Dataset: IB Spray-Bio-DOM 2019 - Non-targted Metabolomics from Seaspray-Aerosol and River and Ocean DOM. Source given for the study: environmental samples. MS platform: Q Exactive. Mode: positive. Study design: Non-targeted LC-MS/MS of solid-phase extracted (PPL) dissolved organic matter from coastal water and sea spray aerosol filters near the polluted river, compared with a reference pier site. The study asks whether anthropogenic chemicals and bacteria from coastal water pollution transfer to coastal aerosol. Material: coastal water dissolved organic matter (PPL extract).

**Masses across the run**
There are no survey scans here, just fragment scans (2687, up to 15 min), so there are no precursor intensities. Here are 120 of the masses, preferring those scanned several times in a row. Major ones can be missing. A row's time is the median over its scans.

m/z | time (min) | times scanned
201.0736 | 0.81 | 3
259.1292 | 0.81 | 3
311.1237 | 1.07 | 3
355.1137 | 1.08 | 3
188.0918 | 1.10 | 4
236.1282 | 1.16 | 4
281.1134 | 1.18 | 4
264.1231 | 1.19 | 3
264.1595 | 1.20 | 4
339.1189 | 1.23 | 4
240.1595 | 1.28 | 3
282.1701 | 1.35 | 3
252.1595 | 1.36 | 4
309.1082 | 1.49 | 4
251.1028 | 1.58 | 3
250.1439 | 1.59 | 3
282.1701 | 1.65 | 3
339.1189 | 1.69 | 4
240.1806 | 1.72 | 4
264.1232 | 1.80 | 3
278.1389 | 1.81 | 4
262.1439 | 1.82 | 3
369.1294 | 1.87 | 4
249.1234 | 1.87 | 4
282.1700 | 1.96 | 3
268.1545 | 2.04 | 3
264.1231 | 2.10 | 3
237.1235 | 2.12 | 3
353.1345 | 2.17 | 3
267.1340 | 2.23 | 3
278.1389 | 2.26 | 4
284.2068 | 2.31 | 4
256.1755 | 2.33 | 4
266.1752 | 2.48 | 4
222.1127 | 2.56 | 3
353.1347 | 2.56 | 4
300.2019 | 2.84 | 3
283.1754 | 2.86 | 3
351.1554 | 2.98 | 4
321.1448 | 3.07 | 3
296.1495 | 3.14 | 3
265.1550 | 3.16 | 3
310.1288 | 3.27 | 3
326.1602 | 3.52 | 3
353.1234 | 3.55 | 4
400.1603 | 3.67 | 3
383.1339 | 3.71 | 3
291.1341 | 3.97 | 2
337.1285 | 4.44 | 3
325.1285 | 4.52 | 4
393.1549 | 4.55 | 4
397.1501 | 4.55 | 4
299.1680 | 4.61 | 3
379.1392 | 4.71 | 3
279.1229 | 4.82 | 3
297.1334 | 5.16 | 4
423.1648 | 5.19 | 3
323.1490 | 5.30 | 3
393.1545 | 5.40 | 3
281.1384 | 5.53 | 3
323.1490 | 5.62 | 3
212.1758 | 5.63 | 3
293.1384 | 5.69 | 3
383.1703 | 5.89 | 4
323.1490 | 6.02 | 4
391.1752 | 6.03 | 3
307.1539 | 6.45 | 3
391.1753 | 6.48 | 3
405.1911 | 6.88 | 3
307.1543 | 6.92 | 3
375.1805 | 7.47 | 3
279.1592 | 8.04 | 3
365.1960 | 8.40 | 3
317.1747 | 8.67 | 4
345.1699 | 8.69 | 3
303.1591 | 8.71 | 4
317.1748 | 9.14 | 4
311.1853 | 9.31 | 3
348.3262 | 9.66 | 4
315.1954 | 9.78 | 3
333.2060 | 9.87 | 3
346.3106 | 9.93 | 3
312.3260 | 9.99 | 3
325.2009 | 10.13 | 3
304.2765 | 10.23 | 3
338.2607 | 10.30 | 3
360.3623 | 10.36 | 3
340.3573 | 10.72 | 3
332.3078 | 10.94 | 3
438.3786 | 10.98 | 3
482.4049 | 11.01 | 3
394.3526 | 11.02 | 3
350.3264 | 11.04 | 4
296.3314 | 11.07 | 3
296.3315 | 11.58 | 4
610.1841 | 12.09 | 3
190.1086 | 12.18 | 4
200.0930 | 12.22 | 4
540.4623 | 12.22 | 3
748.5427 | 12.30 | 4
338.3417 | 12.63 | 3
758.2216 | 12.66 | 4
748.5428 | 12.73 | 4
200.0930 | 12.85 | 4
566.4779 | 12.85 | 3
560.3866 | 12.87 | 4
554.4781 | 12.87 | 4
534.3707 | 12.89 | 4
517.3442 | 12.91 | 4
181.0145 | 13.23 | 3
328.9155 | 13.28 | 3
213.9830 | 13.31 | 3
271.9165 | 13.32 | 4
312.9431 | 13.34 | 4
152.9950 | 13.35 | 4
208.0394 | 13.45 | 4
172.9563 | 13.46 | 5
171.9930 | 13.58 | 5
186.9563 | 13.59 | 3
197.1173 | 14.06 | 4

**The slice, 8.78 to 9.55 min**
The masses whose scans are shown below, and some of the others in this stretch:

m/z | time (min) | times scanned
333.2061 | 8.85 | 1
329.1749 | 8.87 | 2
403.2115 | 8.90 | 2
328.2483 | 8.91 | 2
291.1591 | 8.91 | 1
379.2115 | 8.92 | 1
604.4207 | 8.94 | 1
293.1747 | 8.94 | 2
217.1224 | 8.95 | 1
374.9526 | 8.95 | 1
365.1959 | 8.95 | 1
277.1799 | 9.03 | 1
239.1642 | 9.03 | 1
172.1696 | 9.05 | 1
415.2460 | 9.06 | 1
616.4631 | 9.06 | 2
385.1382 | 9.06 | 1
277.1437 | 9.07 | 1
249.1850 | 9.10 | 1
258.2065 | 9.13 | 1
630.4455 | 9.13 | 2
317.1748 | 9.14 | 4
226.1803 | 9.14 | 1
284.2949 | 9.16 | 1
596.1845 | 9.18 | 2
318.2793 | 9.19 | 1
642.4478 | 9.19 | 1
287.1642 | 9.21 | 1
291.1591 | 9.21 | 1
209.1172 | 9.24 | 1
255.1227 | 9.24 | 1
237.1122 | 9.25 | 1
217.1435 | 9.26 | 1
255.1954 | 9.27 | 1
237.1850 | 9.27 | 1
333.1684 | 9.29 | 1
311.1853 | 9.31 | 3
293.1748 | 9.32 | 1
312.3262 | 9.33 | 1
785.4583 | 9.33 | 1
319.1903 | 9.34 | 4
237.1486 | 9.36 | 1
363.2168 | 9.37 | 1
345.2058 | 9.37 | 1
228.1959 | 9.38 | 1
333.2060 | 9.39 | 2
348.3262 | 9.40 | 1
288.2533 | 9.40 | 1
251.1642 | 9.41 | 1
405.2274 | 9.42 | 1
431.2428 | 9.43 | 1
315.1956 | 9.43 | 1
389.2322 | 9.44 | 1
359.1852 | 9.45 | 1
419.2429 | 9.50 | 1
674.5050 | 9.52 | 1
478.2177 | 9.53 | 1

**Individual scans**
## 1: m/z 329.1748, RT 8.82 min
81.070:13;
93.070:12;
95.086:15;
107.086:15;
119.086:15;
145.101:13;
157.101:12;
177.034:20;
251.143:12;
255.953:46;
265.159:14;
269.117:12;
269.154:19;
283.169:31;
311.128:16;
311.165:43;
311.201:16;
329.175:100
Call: Composition C20H25O4+; not identified further. (p = 1.00).
Peaks:
  m/z 329.175 C20H25O4+ (precursor)
  m/z 311.165 C20H23O3+ (H2O lost)
  m/z 283.169 C19H23O2+ (CH2O2 lost)
  m/z 269.154 C18H21O2+ (C2H4O2 lost)
  m/z 269.117 C17H17O3+ (C3H8O lost)
  m/z 265.159 C19H21O+ (CH2O2 + H2O lost)
  m/z 251.143 C18H19O+ (C2H6O3 lost)
  m/z 157.101 C12H13+ (C8H12O4 lost)
  m/z 119.086 C9H11+
  m/z 107.086 C8H11+
  m/z 95.086 C7H11+
  m/z 93.070 C7H9+
  m/z 81.070 C6H9+

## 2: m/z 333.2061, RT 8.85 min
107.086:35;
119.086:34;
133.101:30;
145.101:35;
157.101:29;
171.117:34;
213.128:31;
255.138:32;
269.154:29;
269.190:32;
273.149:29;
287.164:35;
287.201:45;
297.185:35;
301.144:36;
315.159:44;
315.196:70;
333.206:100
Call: Likely formula C20H28O4 ([M+H]+, ion C20H29O4+). (p = 0.72).
Peaks:
  m/z 333.206 C20H29O4+ (precursor)
  m/z 315.196 C20H27O3+ (H2O lost)
  m/z 297.185 C20H25O2+ (2 H2O lost)
  m/z 287.201 C19H27O2+ (CH2O2 lost)
  m/z 287.164 C18H23O3+ (C2H6O lost)
  m/z 273.149 C17H21O3+ (C3H8O lost)
  m/z 269.190 C19H25O+ (CH2O2 + H2O lost)
  m/z 269.154 C18H21O2+
  m/z 255.138 C17H19O2+
  m/z 213.128 C15H17O+ (C5H12O3 lost)
  m/z 171.117 C13H15+ (C7H14O4 lost)
  m/z 157.101 C12H13+ (C8H16O4 lost)
  m/z 133.101 C10H13+
  m/z 119.086 C9H11+
  m/z 107.086 C8H11+

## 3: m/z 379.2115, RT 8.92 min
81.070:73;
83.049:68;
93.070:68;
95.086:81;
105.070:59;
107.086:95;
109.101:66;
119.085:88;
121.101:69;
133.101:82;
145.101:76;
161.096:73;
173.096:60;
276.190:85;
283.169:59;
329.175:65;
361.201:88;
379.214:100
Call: Likely formula C21H30O6 ([M+H]+, ion C21H31O6+). (p = 0.85).
Peaks:
  m/z 379.214 C21H31O6+ (precursor)
  m/z 361.201 C21H29O5+ (H2O lost)
  m/z 329.175 C20H25O4+
  m/z 283.169 C19H23O2+
  m/z 173.096 C12H13O+
  m/z 161.096 C11H13O+
  m/z 133.101 C10H13+
  m/z 121.101 C9H13+
  m/z 119.085 C9H11+
  m/z 109.101 C8H13+
  m/z 107.086 C8H11+
  m/z 105.070 C8H9+
  m/z 95.086 C7H11+
  m/z 93.070 C7H9+
  m/z 83.049 C5H7O+
  m/z 81.070 C6H9+

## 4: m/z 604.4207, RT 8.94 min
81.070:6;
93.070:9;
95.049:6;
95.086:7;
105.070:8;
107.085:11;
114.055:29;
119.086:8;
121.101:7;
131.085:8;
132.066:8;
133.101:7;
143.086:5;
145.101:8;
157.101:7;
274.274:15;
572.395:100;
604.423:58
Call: Composition C35H58NO7+; not identified further. (p = 0.99).
Peaks:
  m/z 604.423 C35H58NO7+ (precursor)
  m/z 572.395 C34H54NO6+ (CH4O lost)
  m/z 274.274 C16H36NO2+
  m/z 157.101 C12H13+
  m/z 143.086 C11H11+
  m/z 133.101 C10H13+
  m/z 132.066 C5H10NO3+
  m/z 131.085 C10H11+
  m/z 121.101 C9H13+
  m/z 119.086 C9H11+
  m/z 114.055 C5H8NO2+
  m/z 107.085 C8H11+
  m/z 105.070 C8H9+
  m/z 95.086 C7H11+
  m/z 95.049 C6H7O+
  m/z 93.070 C7H9+
  m/z 81.070 C6H9+

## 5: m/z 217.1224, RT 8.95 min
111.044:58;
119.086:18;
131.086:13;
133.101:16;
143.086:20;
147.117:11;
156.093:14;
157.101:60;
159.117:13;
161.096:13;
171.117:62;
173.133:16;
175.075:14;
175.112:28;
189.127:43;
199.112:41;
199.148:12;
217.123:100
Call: Composition C14H17O2+; not identified further. A better scan would help confirm this. (p = 0.97).
Peaks:
  m/z 217.123 C14H17O2+ (precursor)
  m/z 199.112 C14H15O+ (H2O lost)
  m/z 189.127 C13H17O+ (CO lost)
  m/z 175.112 C12H15O+ (C2H2O lost)
  m/z 175.075 C11H11O2+ (C3H6 lost)
  m/z 173.133 C13H17+ (CO2 lost)
  m/z 171.117 C13H15+ (CH2O2 lost)
  m/z 161.096 C11H13O+ (C3H4O lost)
  m/z 159.117 C12H15+ (C2H2O2 lost)
  m/z 157.101 C12H13+ (C2H4O2 lost)
  m/z 156.093 C12H12+•
  m/z 147.117 C11H15+ (C3H2O2 lost)
  m/z 143.086 C11H11+ (C3H6O2 lost)
  m/z 133.101 C10H13+ (C4H4O2 lost)
  m/z 131.086 C10H11+ (C4H6O2 lost)
  m/z 119.086 C9H11+ (C5H6O2 lost)
  m/z 111.044 C6H7O2+ (C8H10 lost)

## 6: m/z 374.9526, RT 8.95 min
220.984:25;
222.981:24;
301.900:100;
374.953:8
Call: Candidate ion formulas, none certain: C16H9BrClN2O2+, score 0.48.

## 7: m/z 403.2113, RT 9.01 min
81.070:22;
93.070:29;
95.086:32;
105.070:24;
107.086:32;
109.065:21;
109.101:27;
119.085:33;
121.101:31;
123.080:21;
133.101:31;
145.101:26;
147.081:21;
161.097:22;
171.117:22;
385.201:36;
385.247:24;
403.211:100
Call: Composition C23H31O6+; not identified further. (p = 1.00).
Peaks:
  m/z 403.211 C23H31O6+ (precursor)
  m/z 385.201 C23H29O5+ (H2O lost)
  m/z 171.117 C13H15+
  m/z 161.097 C11H13O+
  m/z 147.081 C10H11O+
  m/z 133.101 C10H13+
  m/z 123.080 C8H11O+
  m/z 121.101 C9H13+
  m/z 119.085 C9H11+
  m/z 109.101 C8H13+
  m/z 109.065 C7H9O+
  m/z 107.086 C8H11+
  m/z 105.070 C8H9+
  m/z 95.086 C7H11+
  m/z 93.070 C7H9+
  m/z 81.070 C6H9+

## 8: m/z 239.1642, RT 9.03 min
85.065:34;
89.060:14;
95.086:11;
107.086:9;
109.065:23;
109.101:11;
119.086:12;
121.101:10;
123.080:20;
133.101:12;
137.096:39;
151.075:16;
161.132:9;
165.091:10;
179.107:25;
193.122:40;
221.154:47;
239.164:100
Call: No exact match. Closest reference: 5-hydroxyculmorin, CC1(C)C(O)CCC2(C)C3C(O)CC2(C)C(O)C31 ([M+H-H2O]+ 237.1849), shifted by +1.9793 (+O -CH2). 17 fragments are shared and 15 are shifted. Ion formula C14H23O3+. The scaffold is a hypothesis.
Peaks:
  m/z 239.164 C14H23O3+ (precursor)
  m/z 221.154 C14H21O2+ (H2O lost)
  m/z 179.107 C11H15O2+ (C3H8O lost)
  m/z 165.091 C10H13O2+ (C4H10O lost)
  m/z 161.132 C12H17+ (C2H6O3 lost)
  m/z 151.075 C9H11O2+ (C5H12O lost)
  m/z 137.096 C9H13O+ (C5H10O2 lost)
  m/z 133.101 C10H13+ (C4H10O3 lost)
  m/z 123.080 C8H11O+ (C6H12O2 lost)
  m/z 121.101 C9H13+ (C5H10O3 lost)
  m/z 119.086 C9H11+ (C5H12O3 lost)
  m/z 109.101 C8H13+ (C6H10O3 lost)
  m/z 109.065 C7H9O+ (C7H14O2 lost)
  m/z 107.086 C8H11+ (C6H12O3 lost)
  m/z 95.086 C7H11+ (C7H12O3 lost)
  m/z 85.065 C5H9O+ (C9H14O2 lost)

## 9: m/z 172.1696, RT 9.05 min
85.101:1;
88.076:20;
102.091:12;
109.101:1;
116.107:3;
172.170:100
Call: Likely formula C10H21NO ([M+H]+, ion C10H22NO+). (p = 0.96).
Possible structures for C10H21NO [M+H]+ (probability):
  Decanamide, CCCCCCCCCC(N)=O 0.12
  N,N-Dimethyloctanamide, CCCCCCCC(=O)N(C)C 0.07
  something else 0.81
Peaks:
  m/z 172.170 C10H22NO+ (precursor)
  m/z 116.107 C6H14NO+ (C4H8 lost)
  m/z 109.101 C8H13+
  m/z 102.091 C5H12NO+ (C5H10 lost)
  m/z 88.076 C4H10NO+ (C6H12 lost)
  m/z 85.101 C6H13+ (C4H9NO lost)

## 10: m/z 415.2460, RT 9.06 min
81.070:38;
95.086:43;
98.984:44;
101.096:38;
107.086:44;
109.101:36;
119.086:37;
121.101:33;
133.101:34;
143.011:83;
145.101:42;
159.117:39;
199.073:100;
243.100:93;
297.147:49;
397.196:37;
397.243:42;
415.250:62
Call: [M+H]+ of C18H39O8P; probably bis(2-butoxyethyl) 2-(3-hydroxybutoxy)ethyl phosphate, CCCCOCCOP(=O)(OCCOCCCC)OCCOCCC(C)O or a near isomer. (p = 0.77).
Peaks:
  m/z 415.250 C18H40O8P+ (precursor)
  m/z 297.147 C12H26O6P+ (C6H14O2 lost)
  m/z 243.100 C8H20O6P+ (C10H20O2 lost)
  m/z 199.073 C6H16O5P+
  m/z 159.117 C12H15+
  m/z 143.011 C2H8O5P+
  m/z 133.101 C10H13+
  m/z 121.101 C9H13+
  m/z 119.086 C9H11+
  m/z 109.101 C8H13+
  m/z 107.086 C8H11+
  m/z 101.096 C6H13O+
  m/z 98.984 H4O4P+
  m/z 95.086 C7H11+
  m/z 81.070 C6H9+

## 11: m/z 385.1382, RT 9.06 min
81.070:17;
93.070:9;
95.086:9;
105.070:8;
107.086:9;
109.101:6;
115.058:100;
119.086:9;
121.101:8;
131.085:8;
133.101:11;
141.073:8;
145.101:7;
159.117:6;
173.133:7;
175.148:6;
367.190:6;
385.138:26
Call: Fragments with one fitting formula: 173.133 C13H17+, 159.117 C12H15+, 133.101 C10H13+, 131.085 C10H11+, 121.101 C9H13+, 119.086 C9H11+, 109.101 C8H13+, 107.086 C8H11+, 105.070 C8H9+, 95.086 C7H11+, 93.070 C7H9+, 81.070 C6H9+.

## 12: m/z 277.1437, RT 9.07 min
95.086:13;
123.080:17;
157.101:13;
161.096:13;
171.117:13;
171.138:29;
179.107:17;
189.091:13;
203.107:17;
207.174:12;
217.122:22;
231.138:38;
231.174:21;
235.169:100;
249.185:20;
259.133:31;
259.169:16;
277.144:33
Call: Composition C16H21O4+; not identified further. (p = 1.00).
Peaks:
  m/z 277.144 C16H21O4+ (precursor)
  m/z 259.133 C16H19O3+ (H2O lost)
  m/z 231.138 C15H19O2+ (CH2O2 lost)
  m/z 217.122 C14H17O2+ (C2H4O2 lost)
  m/z 203.107 C13H15O2+ (C3H6O2 lost)
  m/z 189.091 C12H13O2+ (C4H8O2 lost)
  m/z 179.107 C11H15O2+ (C5H6O2 lost)
  m/z 171.117 C13H15+ (C3H6O4 lost)
  m/z 161.096 C11H13O+ (C5H8O3 lost)
  m/z 157.101 C12H13+ (C4H8O4 lost)
  m/z 123.080 C8H11O+ (C8H10O3 lost)
  m/z 95.086 C7H11+ (C9H10O4 lost)

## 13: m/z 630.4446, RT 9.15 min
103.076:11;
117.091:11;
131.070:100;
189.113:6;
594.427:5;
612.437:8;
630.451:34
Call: Best ion formula, uncertain: C36H60N3O6+. (p = 0.53).
Possible structures (probability):
  CCC1C=CCCC2(CC3CCC4C(C(=O)OCCCCCCCCCCCCCC(=O)O)C5(CCCC(C)O5)NC(=[N+]34)N2)O1 as [M+H]+ 0.07
  CC1NC(CC(CC=O)C2CCCC(CO)CCC(O)(CC(=O)O)CNC3(C)CCNC(Cc4cccc(c4)C2)C3)CCC1O as [M+H]+ (in silico) 0.05
  something else 0.88
Peaks:
  m/z 630.451 C36H60N3O6+ (precursor)
  m/z 612.437 C36H58N3O5+ (H2O lost)
  m/z 594.427 C36H56N3O4+ (2 H2O lost)
  m/z 189.113 C9H17O4+
  m/z 131.070 C6H11O3+
  m/z 117.091 C6H13O2+
  m/z 103.076 C5H11O2+

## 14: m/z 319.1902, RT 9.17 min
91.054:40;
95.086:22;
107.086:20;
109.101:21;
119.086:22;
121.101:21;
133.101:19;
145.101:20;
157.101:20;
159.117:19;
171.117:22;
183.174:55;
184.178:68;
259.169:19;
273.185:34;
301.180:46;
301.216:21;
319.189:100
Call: Composition C19H27O4+; not identified further. (p = 1.00).
Peaks:
  m/z 319.189 C19H27O4+ (precursor)
  m/z 301.180 C19H25O3+ (H2O lost)
  m/z 273.185 C18H25O2+ (CH2O2 lost)
  m/z 259.169 C17H23O2+ (C2H4O2 lost)
  m/z 183.174 C12H23O+ (C7H4O3 lost)
  m/z 171.117 C13H15+ (C6H12O4 lost)
  m/z 159.117 C12H15+ (C7H12O4 lost)
  m/z 157.101 C12H13+ (C7H14O4 lost)
  m/z 133.101 C10H13+ (C9H14O4 lost)
  m/z 121.101 C9H13+ (C10H14O4 lost)
  m/z 119.086 C9H11+
  m/z 109.101 C8H13+
  m/z 107.086 C8H11+
  m/z 95.086 C7H11+
  m/z 91.054 C7H7+

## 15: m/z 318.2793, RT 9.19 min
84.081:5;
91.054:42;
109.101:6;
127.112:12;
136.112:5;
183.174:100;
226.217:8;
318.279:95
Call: Likely formula C21H36NO ([M]+, ion C21H36NO+). (p = 0.78).
Possible structures for C21H36NO [M]+ (probability):
  CCCCCCCC(=O)CCCC[N+](C)(C)Cc1ccccc1 (in silico) 0.19
  something else 0.81
Peaks:
  m/z 318.279 C21H36NO+ (precursor)
  m/z 226.217 C14H28NO+ (C7H8 lost)
  m/z 183.174 C12H23O+ (C9H13N lost)
  m/z 136.112 C9H14N+ (C12H22O lost)
  m/z 127.112 C8H15O+ (C13H21N lost)
  m/z 109.101 C8H13+
  m/z 91.054 C7H7+
  m/z 84.081 C5H10N+

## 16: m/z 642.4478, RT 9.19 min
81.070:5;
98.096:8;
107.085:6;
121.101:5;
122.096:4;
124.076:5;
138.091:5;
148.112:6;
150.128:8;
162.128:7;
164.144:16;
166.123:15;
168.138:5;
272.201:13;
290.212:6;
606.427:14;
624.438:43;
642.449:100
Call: Best ion formula, uncertain: C37H60N3O6+. (p = 0.54).
Peaks:
  m/z 642.449 C37H60N3O6+ (precursor)
  m/z 624.438 C37H58N3O5+ (H2O lost)
  m/z 606.427 C37H56N3O4+ (2 H2O lost)
  m/z 290.212 C18H28NO2+
  m/z 272.201 C18H26NO+
  m/z 168.138 C10H18NO+
  m/z 166.123 C10H16NO+
  m/z 164.144 C11H18N+
  m/z 162.128 C11H16N+
  m/z 150.128 C10H16N+
  m/z 148.112 C10H14N+
  m/z 138.091 C8H12NO+
  m/z 124.076 C7H10NO+
  m/z 122.096 C8H12N+
  m/z 121.101 C9H13+
  m/z 107.085 C8H11+
  m/z 98.096 C6H12N+
  m/z 81.070 C6H9+

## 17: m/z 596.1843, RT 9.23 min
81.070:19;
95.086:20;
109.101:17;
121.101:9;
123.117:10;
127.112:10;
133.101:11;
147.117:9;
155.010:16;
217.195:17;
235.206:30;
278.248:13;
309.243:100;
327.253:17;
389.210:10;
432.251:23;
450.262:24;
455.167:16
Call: Precursor loses C2H8NO4P to 455.167. Fragments with one fitting formula: 147.117 C11H15+, 133.101 C10H13+, 127.112 C8H15O+, 123.117 C9H15+, 121.101 C9H13+, 109.101 C8H13+, 95.086 C7H11+, 81.070 C6H9+.

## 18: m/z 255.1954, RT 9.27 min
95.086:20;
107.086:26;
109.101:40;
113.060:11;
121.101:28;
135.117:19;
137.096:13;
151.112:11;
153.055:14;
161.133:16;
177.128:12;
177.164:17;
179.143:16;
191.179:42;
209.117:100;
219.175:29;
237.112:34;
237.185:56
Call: Composition C15H27O3+; not identified further. (p = 1.00).
Peaks:
  m/z 237.185 C15H25O2+ (H2O lost)
  m/z 219.175 C15H23O+ (2 H2O lost)
  m/z 191.179 C14H23+ (CH2O2 + H2O lost)
  m/z 179.143 C12H19O+ (C3H8O2 lost)
  m/z 177.164 C13H21+ (C2H6O3 lost)
  m/z 177.128 C12H17O+
  m/z 161.133 C12H17+
  m/z 151.112 C10H15O+ (C5H12O2 lost)
  m/z 137.096 C9H13O+ (C6H14O2 lost)
  m/z 135.117 C10H15+ (C5H12O3 lost)
  m/z 121.101 C9H13+ (C6H14O3 lost)
  m/z 113.060 C6H9O2+ (C9H18O lost)
  m/z 109.101 C8H13+ (C7H14O3 lost)
  m/z 107.086 C8H11+ (C7H16O3 lost)
  m/z 95.086 C7H11+ (C8H16O3 lost)

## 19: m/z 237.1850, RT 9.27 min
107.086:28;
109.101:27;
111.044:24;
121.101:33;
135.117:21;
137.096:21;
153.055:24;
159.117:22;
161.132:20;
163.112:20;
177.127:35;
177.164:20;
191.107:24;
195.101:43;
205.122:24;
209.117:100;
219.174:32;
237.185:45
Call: Likely formula C15H24O2 ([M+H]+, ion C15H25O2+). (p = 0.80).
Possible structures for C15H24O2 [M+H]+ (probability):
  Isoacoron, CC1CCC2(CC1=O)C(C)CC(=O)C2C(C)C 0.13
  something else 0.87
Peaks:
  m/z 237.185 C15H25O2+ (precursor)
  m/z 219.174 C15H23O+ (H2O lost)
  m/z 177.164 C13H21+ (C2H4O2 lost)
  m/z 177.127 C12H17O+ (C3H8O lost)
  m/z 163.112 C11H15O+ (C4H10O lost)
  m/z 161.132 C12H17+ (C3H8O2 lost)
  m/z 159.117 C12H15+
  m/z 137.096 C9H13O+ (C6H12O lost)
  m/z 135.117 C10H15+ (C5H10O2 lost)
  m/z 121.101 C9H13+ (C6H12O2 lost)
  m/z 111.044 C6H7O2+ (C9H18 lost)
  m/z 109.101 C8H13+ (C7H12O2 lost)
  m/z 107.086 C8H11+ (C7H14O2 lost)

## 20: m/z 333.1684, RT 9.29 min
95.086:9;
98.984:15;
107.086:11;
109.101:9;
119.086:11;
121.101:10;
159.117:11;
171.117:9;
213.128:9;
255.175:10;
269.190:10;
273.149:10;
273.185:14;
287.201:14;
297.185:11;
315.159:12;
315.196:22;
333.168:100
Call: Precursor loses H2O to 315.159. Fragments with one fitting formula: 171.117 C13H15+, 159.117 C12H15+, 121.101 C9H13+, 119.086 C9H11+, 109.101 C8H13+, 107.086 C8H11+, 95.086 C7H11+.

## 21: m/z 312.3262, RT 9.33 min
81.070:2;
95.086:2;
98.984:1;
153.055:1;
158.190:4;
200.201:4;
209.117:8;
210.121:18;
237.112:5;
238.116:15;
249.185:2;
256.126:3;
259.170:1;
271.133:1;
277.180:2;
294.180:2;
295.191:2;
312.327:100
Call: Best ion formula, uncertain: C20H42NO+.

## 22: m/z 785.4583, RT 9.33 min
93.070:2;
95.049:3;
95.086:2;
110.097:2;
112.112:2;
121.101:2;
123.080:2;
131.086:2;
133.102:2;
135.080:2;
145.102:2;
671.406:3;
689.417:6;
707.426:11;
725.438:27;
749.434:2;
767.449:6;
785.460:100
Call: Precursor loses H2O to 767.449, C2H4O2 to 725.438. Fragments with one fitting formula: 135.080 C9H11O+, 133.102 C10H13+, 131.086 C10H11+, 123.080 C8H11O+, 121.101 C9H13+, 112.112 C7H14N+, 110.097 C7H12N+, 95.086 C7H11+, 95.049 C6H7O+, 93.070 C7H9+.

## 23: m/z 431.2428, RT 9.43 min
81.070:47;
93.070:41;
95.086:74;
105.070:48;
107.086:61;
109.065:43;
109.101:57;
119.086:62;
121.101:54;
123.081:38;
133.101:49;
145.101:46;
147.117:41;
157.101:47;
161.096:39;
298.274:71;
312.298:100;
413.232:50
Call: Likely formula C25H34O6 ([M+H]+, ion C25H35O6+). (p = 0.84).
Peaks:
  m/z 413.232 C25H33O5+ (H2O lost)
  m/z 161.096 C11H13O+
  m/z 157.101 C12H13+
  m/z 147.117 C11H15+
  m/z 133.101 C10H13+
  m/z 123.081 C8H11O+
  m/z 121.101 C9H13+
  m/z 119.086 C9H11+
  m/z 109.101 C8H13+
  m/z 109.065 C7H9O+
  m/z 107.086 C8H11+
  m/z 105.070 C8H9+
  m/z 95.086 C7H11+
  m/z 93.070 C7H9+
  m/z 81.070 C6H9+

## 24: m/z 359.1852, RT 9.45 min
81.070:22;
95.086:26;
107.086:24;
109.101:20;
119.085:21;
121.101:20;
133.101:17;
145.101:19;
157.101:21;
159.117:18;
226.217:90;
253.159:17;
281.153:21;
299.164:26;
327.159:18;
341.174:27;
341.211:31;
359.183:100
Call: Precursor loses H2O to 341.174, CH4O to 327.159, C2H4O2 to 299.164. Fragments with one fitting formula: 159.117 C12H15+, 157.101 C12H13+, 133.101 C10H13+, 121.101 C9H13+, 119.085 C9H11+, 109.101 C8H13+, 107.086 C8H11+, 95.086 C7H11+, 81.070 C6H9+.

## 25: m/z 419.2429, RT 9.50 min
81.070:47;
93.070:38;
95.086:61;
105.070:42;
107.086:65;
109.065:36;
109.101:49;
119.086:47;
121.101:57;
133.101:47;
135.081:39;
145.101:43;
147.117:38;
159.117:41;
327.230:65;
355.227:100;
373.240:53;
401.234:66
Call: Best ion formula, uncertain: C24H35O6+. This ion alone may not settle the call. (p = 0.79).
Peaks:
  m/z 355.227 C23H31O3+ (CH2O2 + H2O lost)
  m/z 159.117 C12H15+
  m/z 147.117 C11H15+
  m/z 135.081 C9H11O+
  m/z 133.101 C10H13+
  m/z 121.101 C9H13+
  m/z 119.086 C9H11+
  m/z 109.101 C8H13+
  m/z 109.065 C7H9O+
  m/z 107.086 C8H11+
  m/z 105.070 C8H9+
  m/z 95.086 C7H11+
  m/z 93.070 C7H9+
  m/z 81.070 C6H9+

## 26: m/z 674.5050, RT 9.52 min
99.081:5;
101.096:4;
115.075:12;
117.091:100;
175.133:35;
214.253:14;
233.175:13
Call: Likely PPG (11), CC(O)COC(C)COC(C)COC(C)COC(C)COC(C)COC(C)COC(C)COC(C)COC(C)COC(C)CO (C33H68O12, [M+NH4]+). (p = 0.70).
Possible structures for C33H68O12 [M+NH4]+ (probability):
  PPG (11), CC(O)COC(C)COC(C)COC(C)COC(C)COC(C)COC(C)COC(C)COC(C)COC(C)COC(C)CO 0.70
  something else 0.30
Peaks:
  m/z 233.175 C12H25O4+
  m/z 214.253 C14H32N+
  m/z 175.133 C9H19O3+
  m/z 117.091 C6H13O2+
  m/z 115.075 C6H11O2+
  m/z 101.096 C6H13O+
  m/z 99.081 C6H11O+

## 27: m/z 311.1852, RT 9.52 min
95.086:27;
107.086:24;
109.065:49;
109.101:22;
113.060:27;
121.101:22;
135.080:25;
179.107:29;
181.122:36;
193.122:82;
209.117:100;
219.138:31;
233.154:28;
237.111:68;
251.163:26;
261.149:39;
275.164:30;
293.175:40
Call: Likely formula C17H26O5 ([M+H]+, ion C17H27O5+). (p = 0.81).
Peaks:
  m/z 293.175 C17H25O4+ (H2O lost)
  m/z 275.164 C17H23O3+ (2 H2O lost)
  m/z 261.149 C16H21O3+
  m/z 251.163 C15H23O3+ (C2H4O2 lost)
  m/z 233.154 C15H21O2+ (C2H6O3 lost)
  m/z 219.138 C14H19O2+ (C3H8O3 lost)
  m/z 209.117 C12H17O3+ (C5H10O2 lost)
  m/z 193.122 C12H17O2+ (C5H10O3 lost)
  m/z 181.122 C11H17O2+ (C6H10O3 lost)
  m/z 179.107 C11H15O2+ (C6H12O3 lost)
  m/z 135.080 C9H11O+ (C8H16O4 lost)
  m/z 121.101 C9H13+ (C8H14O5 lost)
  m/z 113.060 C6H9O2+ (C11H18O3 lost)
  m/z 109.101 C8H13+
  m/z 109.065 C7H9O+
  m/z 107.086 C8H11+
  m/z 95.086 C7H11+

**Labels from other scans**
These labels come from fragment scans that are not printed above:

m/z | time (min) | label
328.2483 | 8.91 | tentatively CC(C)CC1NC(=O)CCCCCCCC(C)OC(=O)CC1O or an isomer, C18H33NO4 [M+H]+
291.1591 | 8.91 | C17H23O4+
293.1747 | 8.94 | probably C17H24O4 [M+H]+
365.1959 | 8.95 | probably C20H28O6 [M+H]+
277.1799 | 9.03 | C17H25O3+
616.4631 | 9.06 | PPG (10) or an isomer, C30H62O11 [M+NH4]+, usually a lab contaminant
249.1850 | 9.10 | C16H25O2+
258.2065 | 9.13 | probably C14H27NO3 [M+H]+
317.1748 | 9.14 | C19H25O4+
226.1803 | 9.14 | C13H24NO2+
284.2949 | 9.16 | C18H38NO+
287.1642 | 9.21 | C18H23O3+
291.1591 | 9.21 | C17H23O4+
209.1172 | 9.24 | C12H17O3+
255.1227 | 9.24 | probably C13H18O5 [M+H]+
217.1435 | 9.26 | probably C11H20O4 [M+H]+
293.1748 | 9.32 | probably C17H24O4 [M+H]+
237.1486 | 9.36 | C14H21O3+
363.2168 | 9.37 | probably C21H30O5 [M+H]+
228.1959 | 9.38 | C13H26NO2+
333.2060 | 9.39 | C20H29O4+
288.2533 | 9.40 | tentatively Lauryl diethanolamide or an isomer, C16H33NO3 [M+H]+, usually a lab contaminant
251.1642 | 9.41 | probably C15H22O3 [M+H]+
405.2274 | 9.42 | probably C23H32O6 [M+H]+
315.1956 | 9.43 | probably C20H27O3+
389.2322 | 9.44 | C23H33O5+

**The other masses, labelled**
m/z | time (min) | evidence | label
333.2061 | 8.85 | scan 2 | probably C20H28O4 [M+H]+
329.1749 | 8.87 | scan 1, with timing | probably [M+H-2H2O]+ of the molecule that gives 365.1959 (C20H28O6)
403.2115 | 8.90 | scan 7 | C23H31O6+
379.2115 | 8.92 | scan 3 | probably C21H30O6 [M+H]+
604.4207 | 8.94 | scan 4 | C35H58NO7+
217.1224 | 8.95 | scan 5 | probably C14H17O2+
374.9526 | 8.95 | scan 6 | unlabelled
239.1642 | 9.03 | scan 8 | C14H23O3+
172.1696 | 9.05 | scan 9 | probably C10H21NO [M+H]+
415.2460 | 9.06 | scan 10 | likely bis(2-butoxyethyl) 2-(3-hydroxybutoxy)ethyl phosphate or an isomer, C18H39O8P [M+H]+, usually a lab contaminant
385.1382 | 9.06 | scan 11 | unlabelled
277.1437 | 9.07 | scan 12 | C16H21O4+
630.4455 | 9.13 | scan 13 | tentatively C36H60N3O6+
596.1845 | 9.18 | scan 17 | unlabelled
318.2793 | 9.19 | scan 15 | probably C21H36NO [M]+
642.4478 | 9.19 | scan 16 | tentatively C37H60N3O6+
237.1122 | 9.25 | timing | probably [M+H-H2O]+ of the molecule that gives 255.1227 (C13H18O5)
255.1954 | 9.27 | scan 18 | C15H27O3+
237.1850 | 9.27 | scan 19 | probably C15H24O2 [M+H]+
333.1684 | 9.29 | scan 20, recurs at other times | unlabelled (perhaps background, or a peak's tail)
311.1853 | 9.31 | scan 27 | probably C17H26O5 [M+H]+
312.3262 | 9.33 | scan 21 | tentatively C20H42NO+
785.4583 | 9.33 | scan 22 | unlabelled
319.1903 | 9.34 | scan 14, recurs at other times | C19H27O4+ (perhaps background, or a peak's tail)
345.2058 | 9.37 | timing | probably [M+H-H2O]+ of the molecule that gives 363.2168 (C21H30O5)
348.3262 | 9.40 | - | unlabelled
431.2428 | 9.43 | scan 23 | probably C25H34O6 [M+H]+
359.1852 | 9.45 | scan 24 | unlabelled
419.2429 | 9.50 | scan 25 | tentatively C24H35O6+
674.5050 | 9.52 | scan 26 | likely PPG (11), C33H68O12 [M+NH4]+, usually a lab contaminant
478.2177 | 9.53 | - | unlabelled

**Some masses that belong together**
- At 8.95 min, 2 masses probably come from one molecule, C20H28O6: 365.1959 [M+H]+ and 329.1749 [M+H-2H2O]+.
- At 9.24 min, 2 masses probably come from one molecule, C13H18O5: 255.1227 [M+H]+ and 237.1122 [M+H-H2O]+.
- At 9.37 min, 2 masses probably come from one molecule, C21H30O5: 363.2168 [M+H]+ and 345.2058 [M+H-H2O]+.